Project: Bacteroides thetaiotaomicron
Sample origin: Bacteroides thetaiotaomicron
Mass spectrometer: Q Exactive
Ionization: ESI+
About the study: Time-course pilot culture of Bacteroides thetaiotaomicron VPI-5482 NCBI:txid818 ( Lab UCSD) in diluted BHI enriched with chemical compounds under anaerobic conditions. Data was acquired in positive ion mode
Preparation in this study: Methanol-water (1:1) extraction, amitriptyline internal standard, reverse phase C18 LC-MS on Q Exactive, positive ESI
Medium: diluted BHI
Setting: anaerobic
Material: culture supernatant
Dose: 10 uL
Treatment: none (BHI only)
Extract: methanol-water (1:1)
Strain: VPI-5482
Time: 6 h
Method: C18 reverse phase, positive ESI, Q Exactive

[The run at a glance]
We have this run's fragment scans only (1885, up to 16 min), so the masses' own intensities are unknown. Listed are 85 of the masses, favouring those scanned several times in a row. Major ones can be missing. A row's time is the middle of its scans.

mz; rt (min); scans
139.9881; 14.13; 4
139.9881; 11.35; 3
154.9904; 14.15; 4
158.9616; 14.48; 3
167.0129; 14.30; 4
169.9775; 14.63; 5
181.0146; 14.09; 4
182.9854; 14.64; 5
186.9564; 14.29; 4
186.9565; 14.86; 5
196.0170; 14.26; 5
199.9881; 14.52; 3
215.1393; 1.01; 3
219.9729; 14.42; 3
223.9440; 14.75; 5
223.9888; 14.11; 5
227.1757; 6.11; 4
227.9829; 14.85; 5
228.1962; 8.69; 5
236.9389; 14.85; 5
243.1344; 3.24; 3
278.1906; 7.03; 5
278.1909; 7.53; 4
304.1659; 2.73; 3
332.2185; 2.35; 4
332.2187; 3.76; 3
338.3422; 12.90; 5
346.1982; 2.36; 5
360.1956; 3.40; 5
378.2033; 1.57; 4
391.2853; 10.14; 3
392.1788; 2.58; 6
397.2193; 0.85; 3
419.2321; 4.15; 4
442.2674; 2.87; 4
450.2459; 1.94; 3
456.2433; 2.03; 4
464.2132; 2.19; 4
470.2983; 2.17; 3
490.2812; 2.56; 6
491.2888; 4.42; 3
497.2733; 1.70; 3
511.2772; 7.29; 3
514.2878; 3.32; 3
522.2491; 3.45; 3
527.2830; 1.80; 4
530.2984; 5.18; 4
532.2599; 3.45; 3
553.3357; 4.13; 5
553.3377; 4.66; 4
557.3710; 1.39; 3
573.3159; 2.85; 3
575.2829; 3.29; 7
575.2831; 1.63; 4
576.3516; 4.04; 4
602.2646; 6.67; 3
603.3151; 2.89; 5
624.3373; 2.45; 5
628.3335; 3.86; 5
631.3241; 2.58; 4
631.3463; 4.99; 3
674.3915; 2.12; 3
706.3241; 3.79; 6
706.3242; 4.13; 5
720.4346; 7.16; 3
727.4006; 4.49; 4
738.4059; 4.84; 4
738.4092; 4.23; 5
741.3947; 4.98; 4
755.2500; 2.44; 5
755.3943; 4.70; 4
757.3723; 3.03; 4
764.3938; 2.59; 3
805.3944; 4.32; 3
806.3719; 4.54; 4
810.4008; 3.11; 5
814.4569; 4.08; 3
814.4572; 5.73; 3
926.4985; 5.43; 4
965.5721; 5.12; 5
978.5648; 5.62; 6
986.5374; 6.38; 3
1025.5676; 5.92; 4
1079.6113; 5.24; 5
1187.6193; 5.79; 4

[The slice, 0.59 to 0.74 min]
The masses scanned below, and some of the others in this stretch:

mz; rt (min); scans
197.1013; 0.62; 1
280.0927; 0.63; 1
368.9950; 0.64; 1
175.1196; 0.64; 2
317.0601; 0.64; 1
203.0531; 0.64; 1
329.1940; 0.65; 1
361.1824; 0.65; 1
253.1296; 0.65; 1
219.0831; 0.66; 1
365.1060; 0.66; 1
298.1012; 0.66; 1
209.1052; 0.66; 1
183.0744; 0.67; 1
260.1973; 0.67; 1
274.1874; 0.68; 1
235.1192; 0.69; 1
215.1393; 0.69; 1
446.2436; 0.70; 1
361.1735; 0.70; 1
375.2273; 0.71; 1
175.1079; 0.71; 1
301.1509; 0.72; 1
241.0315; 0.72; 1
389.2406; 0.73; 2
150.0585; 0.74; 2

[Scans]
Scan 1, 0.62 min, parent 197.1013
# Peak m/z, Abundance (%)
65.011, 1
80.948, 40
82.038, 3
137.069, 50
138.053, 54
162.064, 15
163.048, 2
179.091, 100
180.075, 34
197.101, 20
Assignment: [M+Na]+ of Arginine (C6H14N4O2); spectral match. N=C(N)NCCCC(N)C(=O)O.
Annotated peaks:
m/z 197.101 C6H14N4NaO2+ (precursor)
m/z 180.075 C6H11N3NaO2+
m/z 179.091 C6H12N4NaO+
m/z 138.053 C5H9NNaO2+
m/z 137.069 C5H10N2NaO+

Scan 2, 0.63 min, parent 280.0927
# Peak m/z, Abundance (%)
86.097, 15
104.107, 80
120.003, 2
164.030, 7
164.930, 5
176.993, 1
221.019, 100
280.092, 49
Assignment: C8H20NO6P, seen as [M+Na]+; assigned to Glycero-3-phosphocholine, C[N+](C)(C)CCOP(=O)([O-])OCC(O)CO. (p = 0.98). Likely class: Glycerophospholipids.
Ranked candidates for C8H20NO6P [M+Na]+:
Glycero-3-phosphocholine, C[N+](C)(C)CCOP(=O)([O-])OCC(O)CO, p=98%
something else, p=2%
Annotated peaks:
m/z 280.092 C8H20NNaO6P+ (precursor)
m/z 221.019 C5H11NaO6P+ from *CCOP(=O)([O-])OCC(O)CO
m/z 104.107 C5H14NO+ choline
m/z 86.097 C5H12N+

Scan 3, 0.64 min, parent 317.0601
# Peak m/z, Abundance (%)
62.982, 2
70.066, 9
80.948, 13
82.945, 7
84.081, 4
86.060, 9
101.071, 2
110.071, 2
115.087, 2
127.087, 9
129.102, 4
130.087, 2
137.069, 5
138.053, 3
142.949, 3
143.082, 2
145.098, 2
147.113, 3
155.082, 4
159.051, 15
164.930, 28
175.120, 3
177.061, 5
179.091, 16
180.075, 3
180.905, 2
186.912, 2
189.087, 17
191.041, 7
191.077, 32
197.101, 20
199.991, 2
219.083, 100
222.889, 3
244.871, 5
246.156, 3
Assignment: Precursor loses H3PO4 to 219.083. By mass alone: 127.087 C6H11N2O+, 86.060 C4H8NO+, 70.066 C4H8N+. No formula scored well. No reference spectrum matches.

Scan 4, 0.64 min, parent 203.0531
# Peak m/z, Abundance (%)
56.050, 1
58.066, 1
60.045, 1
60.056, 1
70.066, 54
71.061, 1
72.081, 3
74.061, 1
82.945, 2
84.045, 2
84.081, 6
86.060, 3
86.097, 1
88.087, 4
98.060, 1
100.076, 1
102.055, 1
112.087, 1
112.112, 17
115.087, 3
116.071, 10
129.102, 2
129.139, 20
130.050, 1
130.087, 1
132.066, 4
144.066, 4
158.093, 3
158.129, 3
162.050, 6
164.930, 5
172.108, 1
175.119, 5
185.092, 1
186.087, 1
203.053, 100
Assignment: No formula scored well. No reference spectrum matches.

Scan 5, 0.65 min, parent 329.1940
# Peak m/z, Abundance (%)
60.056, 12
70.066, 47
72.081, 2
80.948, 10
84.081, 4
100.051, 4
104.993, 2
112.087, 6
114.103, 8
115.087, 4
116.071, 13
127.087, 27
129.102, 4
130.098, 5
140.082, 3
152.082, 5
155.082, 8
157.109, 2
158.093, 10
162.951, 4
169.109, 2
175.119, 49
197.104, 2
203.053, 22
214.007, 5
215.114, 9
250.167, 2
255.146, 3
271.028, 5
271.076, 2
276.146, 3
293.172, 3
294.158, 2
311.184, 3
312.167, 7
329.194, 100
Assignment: Ion C13H25N6O4+, likely [M+H]+ of C13H24N6O4; structure open. (p = 0.94).
Ranked candidates for C13H24N6O4 [M+H]+:
H-Gly-Pro-Arg-OH, NCC(=O)N1CCCC1C(=O)NC(CCCN=C(N)N)C(=O)O, p=42%
prolylglycylarginine, NC(N)=NCCCC(NC(=O)CNC(=O)C1CCCN1)C(=O)O, p=4%
something else, p=54%
Annotated peaks:
m/z 329.194 C13H25N6O4+ (precursor)
m/z 312.167 C13H22N5O4+
m/z 311.184 C13H23N6O3+
m/z 293.172 C13H21N6O2+
m/z 276.146 C13H18N5O2+
m/z 255.146 C11H19N4O3+
m/z 250.167 C12H20N5O+
m/z 215.114 C8H15N4O3+
m/z 175.119 C6H15N4O2+
m/z 158.093 C6H12N3O2+
m/z 157.109 C6H13N4O+
m/z 155.082 C7H11N2O2+
m/z 152.082 C7H10N3O+
m/z 140.082 C6H10N3O+
m/z 130.098 C5H12N3O+
m/z 129.102 C6H13N2O+
m/z 127.087 C6H11N2O+
m/z 116.071 C5H10NO2+
m/z 115.087 C5H11N2O+
m/z 114.103 C5H12N3+
m/z 112.087 C5H10N3+
m/z 100.051 C3H6N3O+
m/z 84.081 C5H10N+
m/z 72.081 C4H10N+
m/z 70.066 C4H8N+

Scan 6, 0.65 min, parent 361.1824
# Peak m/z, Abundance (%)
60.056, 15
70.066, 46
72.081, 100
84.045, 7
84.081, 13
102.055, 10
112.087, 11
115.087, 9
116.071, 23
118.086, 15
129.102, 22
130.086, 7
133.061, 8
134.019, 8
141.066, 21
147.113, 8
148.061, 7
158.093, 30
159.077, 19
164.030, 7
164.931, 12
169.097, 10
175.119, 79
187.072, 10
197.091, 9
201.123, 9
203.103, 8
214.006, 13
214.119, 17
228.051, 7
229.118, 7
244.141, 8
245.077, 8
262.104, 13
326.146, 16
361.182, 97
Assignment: Precursor loses H2O + NH3 to 326.146. By mass alone: 159.077 C6H11N2O3+, 158.093 C6H12N3O2+, 148.061 C5H10NO4+, 147.113 C6H15N2O2+, 141.066 C6H9N2O2+, 130.086 C6H12NO2+, 129.102 C6H13N2O+, 118.086 C5H12NO2+, 116.071 C5H10NO2+, 115.087 C5H11N2O+, 112.087 C5H10N3+, 102.055 C4H8NO2+, 84.081 C5H10N+, 84.045 C4H6NO+, 72.081 C4H10N+, 70.066 C4H8N+. Often a marker: 70.066 (proline immonium); isomers are possible. Ranked ion formulas (unconfirmed): C13H25N6O6+, score 0.13. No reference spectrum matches.

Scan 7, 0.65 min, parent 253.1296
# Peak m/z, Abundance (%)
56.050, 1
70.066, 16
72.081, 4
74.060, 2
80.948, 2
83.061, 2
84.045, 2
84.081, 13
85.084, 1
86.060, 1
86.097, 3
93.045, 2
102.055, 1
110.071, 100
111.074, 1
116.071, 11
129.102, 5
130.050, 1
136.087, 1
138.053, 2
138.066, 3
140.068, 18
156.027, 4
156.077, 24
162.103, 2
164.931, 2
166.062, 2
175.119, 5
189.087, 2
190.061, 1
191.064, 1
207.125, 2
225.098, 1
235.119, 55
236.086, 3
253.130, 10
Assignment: [M+H]+ of C11H16N4O3; a weak lead is Histidylproline, NC(Cc1c[nH]cn1)C(=O)N1CCCC1C(=O)O or something close to it. (p = 0.52).
Annotated peaks:
m/z 253.130 C11H17N4O3+ (precursor)
m/z 235.119 C11H15N4O2+
m/z 156.077 C6H10N3O2+
m/z 129.102 C6H13N2O+
m/z 116.071 C5H10NO2+
m/z 110.071 C5H8N3+
m/z 84.081 C5H10N+
m/z 72.081 C4H10N+
m/z 70.066 C4H8N+

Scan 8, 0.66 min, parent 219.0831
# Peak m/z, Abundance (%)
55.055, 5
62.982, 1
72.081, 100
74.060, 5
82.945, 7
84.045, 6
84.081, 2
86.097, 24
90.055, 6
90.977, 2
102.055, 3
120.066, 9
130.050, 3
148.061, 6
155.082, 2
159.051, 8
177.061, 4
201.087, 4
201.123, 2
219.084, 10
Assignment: Appears at about the same time as scan 1, and the two masses fit one molecule, C6H14N4O2, as [M+Na]+ there and [M+2Na-H]+ here. Going by this scan only: No formula scored well. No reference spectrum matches.

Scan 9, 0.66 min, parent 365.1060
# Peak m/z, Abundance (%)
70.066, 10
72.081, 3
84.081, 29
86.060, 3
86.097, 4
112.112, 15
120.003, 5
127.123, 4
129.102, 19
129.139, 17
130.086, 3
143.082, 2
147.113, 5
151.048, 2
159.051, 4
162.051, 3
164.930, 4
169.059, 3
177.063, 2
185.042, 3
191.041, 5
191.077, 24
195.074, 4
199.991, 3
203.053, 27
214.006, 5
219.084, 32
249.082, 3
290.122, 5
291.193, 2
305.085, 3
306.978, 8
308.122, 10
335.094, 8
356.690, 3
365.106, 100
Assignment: Precursor loses CH2O to 335.094, C6H10O5 to 203.053, C6H12O6 to 185.042. By mass alone: 147.113 C6H15N2O2+, 143.082 C6H11N2O2+, 130.086 C6H12NO2+, 129.139 C7H17N2+, 129.102 C6H13N2O+, 127.123 C7H15N2+, 112.112 C7H14N+, 86.097 C5H12N+, 86.060 C4H8NO+, 84.081 C5H10N+, 72.081 C4H10N+, 70.066 C4H8N+. Often a marker: 84.081 (lysine or pipecolate immonium), 70.066 (proline immonium); isomers are possible. No formula scored well. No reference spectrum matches.

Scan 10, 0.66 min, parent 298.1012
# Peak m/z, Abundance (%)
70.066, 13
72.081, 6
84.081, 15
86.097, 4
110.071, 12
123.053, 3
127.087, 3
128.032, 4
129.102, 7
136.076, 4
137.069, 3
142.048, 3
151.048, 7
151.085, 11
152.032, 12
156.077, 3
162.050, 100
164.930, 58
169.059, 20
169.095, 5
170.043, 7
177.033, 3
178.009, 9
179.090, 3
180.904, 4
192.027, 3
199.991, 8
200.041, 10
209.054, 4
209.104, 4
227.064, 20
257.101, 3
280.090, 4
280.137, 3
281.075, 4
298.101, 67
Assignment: Precursor loses C5H7NO3 to 169.059. By mass alone: 129.102 C6H13N2O+, 110.071 C5H8N3+, 84.081 C5H10N+, 72.081 C4H10N+, 70.066 C4H8N+. No formula scored well. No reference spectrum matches.

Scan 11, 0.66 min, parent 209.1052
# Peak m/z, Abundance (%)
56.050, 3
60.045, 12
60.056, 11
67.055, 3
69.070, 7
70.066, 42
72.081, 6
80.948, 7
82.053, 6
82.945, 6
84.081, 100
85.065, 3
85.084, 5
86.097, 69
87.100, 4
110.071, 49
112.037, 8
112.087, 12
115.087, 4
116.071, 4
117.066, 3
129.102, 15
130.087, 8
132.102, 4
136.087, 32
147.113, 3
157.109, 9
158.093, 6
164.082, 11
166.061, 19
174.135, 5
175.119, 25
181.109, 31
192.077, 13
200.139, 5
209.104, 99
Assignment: By mass alone: 174.135 C6H16N5O+, 136.087 C7H10N3+, 130.087 C6H12NO2+, 129.102 C6H13N2O+, 112.087 C5H10N3+, 110.071 C5H8N3+, 86.097 C5H12N+, 84.081 C5H10N+, 72.081 C4H10N+, 70.066 C4H8N+, 69.070 C5H9+, 60.045 C2H6NO+. Often a marker: 110.071 (histidine immonium), 86.097 (leucine or isoleucine immonium), 84.081 (lysine or pipecolate immonium); isomers are possible. No formula scored well. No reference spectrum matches.

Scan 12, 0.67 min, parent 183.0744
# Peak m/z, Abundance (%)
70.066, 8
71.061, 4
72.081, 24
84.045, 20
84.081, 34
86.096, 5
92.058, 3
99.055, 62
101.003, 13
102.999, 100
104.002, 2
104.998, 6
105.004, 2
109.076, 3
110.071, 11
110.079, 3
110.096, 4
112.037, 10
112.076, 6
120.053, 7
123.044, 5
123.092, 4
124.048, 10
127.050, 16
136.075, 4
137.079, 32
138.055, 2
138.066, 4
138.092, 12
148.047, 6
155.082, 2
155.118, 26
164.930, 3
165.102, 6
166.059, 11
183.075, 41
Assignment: Ion formula C6H12N2NaO3+; adduct and structure open. Another ion of the same compound would help confirm this.

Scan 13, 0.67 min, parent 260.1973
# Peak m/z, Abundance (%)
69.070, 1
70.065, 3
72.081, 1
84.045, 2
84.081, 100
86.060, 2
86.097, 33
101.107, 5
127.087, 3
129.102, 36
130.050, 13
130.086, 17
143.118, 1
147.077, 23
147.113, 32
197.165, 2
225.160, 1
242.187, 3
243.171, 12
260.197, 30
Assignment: H-Lys-Leu-OH, CC(C)CC(NC(=O)C(N)CCCCN)C(=O)O or a close isomer (C12H25N3O3, [M+H]+). (p = 0.93).
Ranked candidates for C12H25N3O3 [M+H]+:
H-Lys-Leu-OH, CC(C)CC(NC(=O)C(N)CCCCN)C(=O)O, p=28%
Lysyl-Isoleucine, CCC(C)C(NC(=O)C(N)CCCCN)C(=O)O, p=4%
something else, p=68%
Annotated peaks:
m/z 260.197 C12H26N3O3+ (precursor)
m/z 243.171 C12H23N2O3+
m/z 147.113 C6H15N2O2+
m/z 147.077 C5H11N2O3+
m/z 130.086 C6H12NO2+
m/z 130.050 C5H8NO3+
m/z 129.102 C6H13N2O+
m/z 101.107 C5H13N2+
m/z 86.097 C5H12N+
m/z 84.081 C5H10N+

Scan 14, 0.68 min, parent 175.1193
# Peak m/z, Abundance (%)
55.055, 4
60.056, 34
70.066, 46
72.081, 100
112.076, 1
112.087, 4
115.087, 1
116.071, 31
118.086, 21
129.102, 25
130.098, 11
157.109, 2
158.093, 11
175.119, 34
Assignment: Comes out with scan 1, and the two masses fit one molecule, C6H14N4O2, as [M+Na]+ there and [M+H]+ here. Tentative: Arginine (C6H14N4O2, [M+H]+), N=C(N)NCCCC(N)C(=O)O, or a close isomer.
Annotated peaks:
m/z 175.119 C6H15N4O2+ (precursor)
m/z 158.093 C6H12N3O2+
m/z 157.109 C6H13N4O+
m/z 130.098 C5H12N3O+
m/z 116.071 C5H10NO2+
m/z 112.087 C5H10N3+
m/z 72.081 C4H10N+
m/z 70.066 C4H8N+

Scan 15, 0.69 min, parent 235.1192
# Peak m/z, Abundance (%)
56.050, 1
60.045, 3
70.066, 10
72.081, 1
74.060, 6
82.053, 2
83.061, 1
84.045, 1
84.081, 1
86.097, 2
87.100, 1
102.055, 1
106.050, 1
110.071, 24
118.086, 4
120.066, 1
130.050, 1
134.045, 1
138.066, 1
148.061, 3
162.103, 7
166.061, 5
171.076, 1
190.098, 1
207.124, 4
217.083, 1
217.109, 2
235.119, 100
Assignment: Appears at about the same time as scan 7, and together they fit one molecule, C11H16N4O3, as [M+H]+ there and [M+H-H2O]+ here. Without that clue: [M+H]+ of C11H14N4O2. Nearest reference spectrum Cyclo(his-pro), O=C1NC(Cc2cnc[nH]2)C(=O)N2CCCC12; the fit is partial, so an isomer is as likely.
Annotated peaks:
m/z 235.119 C11H15N4O2+ (precursor)
m/z 217.109 C11H13N4O+
m/z 207.124 C10H15N4O+
m/z 190.098 C10H12N3O+
m/z 166.061 C7H8N3O2+
m/z 162.103 C9H12N3+
m/z 138.066 C6H8N3O+
m/z 110.071 C5H8N3+
m/z 70.066 C4H8N+

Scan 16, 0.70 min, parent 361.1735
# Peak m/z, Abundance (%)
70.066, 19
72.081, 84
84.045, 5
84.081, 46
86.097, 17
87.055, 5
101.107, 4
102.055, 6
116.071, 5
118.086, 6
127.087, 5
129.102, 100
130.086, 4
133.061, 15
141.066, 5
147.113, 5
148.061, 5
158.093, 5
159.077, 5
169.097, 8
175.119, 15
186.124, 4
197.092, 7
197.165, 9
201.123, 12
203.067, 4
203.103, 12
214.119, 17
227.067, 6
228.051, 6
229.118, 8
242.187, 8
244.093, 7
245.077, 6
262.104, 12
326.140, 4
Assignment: [M+H]+ of C14H24N4O7; a weak lead is Val-Asn-Glu, CC(C)C(N)C(=O)NC(CC(N)=O)C(=O)NC(CCC(=O)O)C(=O)O or something close to it. (p = 0.58).
Annotated peaks:
m/z 262.104 C9H16N3O6+
m/z 245.077 C9H13N2O6+
m/z 244.093 C9H14N3O5+
m/z 242.187 C12H24N3O2+
m/z 229.118 C10H17N2O4+
m/z 228.051 C9H10NO6+
m/z 227.067 C9H11N2O5+
m/z 214.119 C9H16N3O3+
m/z 203.103 C8H15N2O4+
m/z 201.123 C9H17N2O3+
m/z 197.165 C11H21N2O+
m/z 197.092 C9H13N2O3+
m/z 186.124 C8H16N3O2+
m/z 175.119 C6H15N4O2+
m/z 169.097 C8H13N2O2+
m/z 159.077 C6H11N2O3+
m/z 158.093 C6H12N3O2+
m/z 148.061 C5H10NO4+
m/z 147.113 C6H15N2O2+
m/z 141.066 C6H9N2O2+
m/z 133.061 C4H9N2O3+
m/z 129.102 C6H13N2O+
m/z 127.087 C6H11N2O+
m/z 118.086 C5H12NO2+
m/z 116.071 C5H10NO2+
m/z 102.055 C4H8NO2+
m/z 101.107 C5H13N2+
m/z 87.055 C3H7N2O+
m/z 86.097 C5H12N+
m/z 84.081 C5H10N+
m/z 84.045 C4H6NO+
m/z 72.081 C4H10N+
m/z 70.066 C4H8N+

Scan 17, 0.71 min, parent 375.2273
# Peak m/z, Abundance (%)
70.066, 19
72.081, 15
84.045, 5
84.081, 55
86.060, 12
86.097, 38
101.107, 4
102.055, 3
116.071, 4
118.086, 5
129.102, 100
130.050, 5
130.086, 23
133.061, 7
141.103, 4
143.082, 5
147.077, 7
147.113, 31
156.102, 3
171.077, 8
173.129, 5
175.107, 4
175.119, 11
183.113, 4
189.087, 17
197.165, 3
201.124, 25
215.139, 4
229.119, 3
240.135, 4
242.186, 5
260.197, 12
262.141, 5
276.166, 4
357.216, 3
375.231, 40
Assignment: Ranked ion formulas (unconfirmed): C21H31N2O4+, score 0.54. Top candidate: [M+H]+ of C21H30N2O4. Under C21H31N2O4+: assigned ions: 201.124 C9H17N2O3+, 189.087 C7H13N2O4+, 175.107 C7H15N2O3+, 173.129 C8H17N2O2+, 171.077 C7H11N2O3+, 147.113 C6H15N2O2+, 147.077 C5H11N2O3+, 143.082 C6H11N2O2+, 133.061 C4H9N2O3+, 130.086 C6H12NO2+, 130.050 C5H8NO3+, 129.102 C6H13N2O+, 118.086 C5H12NO2+, 86.097 C5H12N+, 86.060 C4H8NO+, 84.081 C5H10N+, 84.045 C4H6NO+, 72.081 C4H10N+, 70.066 C4H8N+. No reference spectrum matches.

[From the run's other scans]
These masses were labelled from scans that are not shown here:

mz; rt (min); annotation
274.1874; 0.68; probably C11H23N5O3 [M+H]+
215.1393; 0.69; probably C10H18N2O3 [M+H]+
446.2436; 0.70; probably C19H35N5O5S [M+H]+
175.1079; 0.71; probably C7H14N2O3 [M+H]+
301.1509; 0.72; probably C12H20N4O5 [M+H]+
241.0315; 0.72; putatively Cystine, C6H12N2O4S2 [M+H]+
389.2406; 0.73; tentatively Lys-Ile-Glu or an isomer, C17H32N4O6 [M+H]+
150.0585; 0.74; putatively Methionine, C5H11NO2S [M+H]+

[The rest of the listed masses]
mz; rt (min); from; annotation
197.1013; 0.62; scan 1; putatively Arginine, C6H14N4O2 [M+Na]+
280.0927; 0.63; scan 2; Glycero-3-phosphocholine, C8H20NO6P [M+Na]+
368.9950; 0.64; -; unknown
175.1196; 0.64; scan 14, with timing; probably [M+H]+ of the molecule that gives 197.1013 (putatively Arginine)
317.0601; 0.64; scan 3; unknown
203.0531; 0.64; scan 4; unknown
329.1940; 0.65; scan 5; probably C13H24N6O4 [M+H]+
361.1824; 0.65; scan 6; unknown
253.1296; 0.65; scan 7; tentatively Histidylproline or an isomer, C11H16N4O3 [M+H]+
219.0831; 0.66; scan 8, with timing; probably [M+2Na-H]+ of the molecule that gives 197.1013 (putatively Arginine)
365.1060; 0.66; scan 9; unknown
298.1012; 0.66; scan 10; unknown
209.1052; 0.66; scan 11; unknown
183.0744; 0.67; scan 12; probably C6H12N2NaO3+
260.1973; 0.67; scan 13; H-Lys-Leu-OH or an isomer, C12H25N3O3 [M+H]+
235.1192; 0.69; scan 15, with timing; tentatively Cyclo(his-pro) or an isomer, C11H14N4O2 [M+H]+, though it may just be [M+H-H2O]+ of the molecule that gives 253.1296 (tentatively Histidylproline or an isomer)
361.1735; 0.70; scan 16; tentatively Val-Asn-Glu or an isomer, C14H24N4O7 [M+H]+
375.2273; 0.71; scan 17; unknown

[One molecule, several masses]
- At 0.62 min, 3 masses probably come from one molecule, putatively Arginine (C6H14N4O2): 197.1013 [M+Na]+, 175.1196 [M+H]+ and 219.0831 [M+2Na-H]+.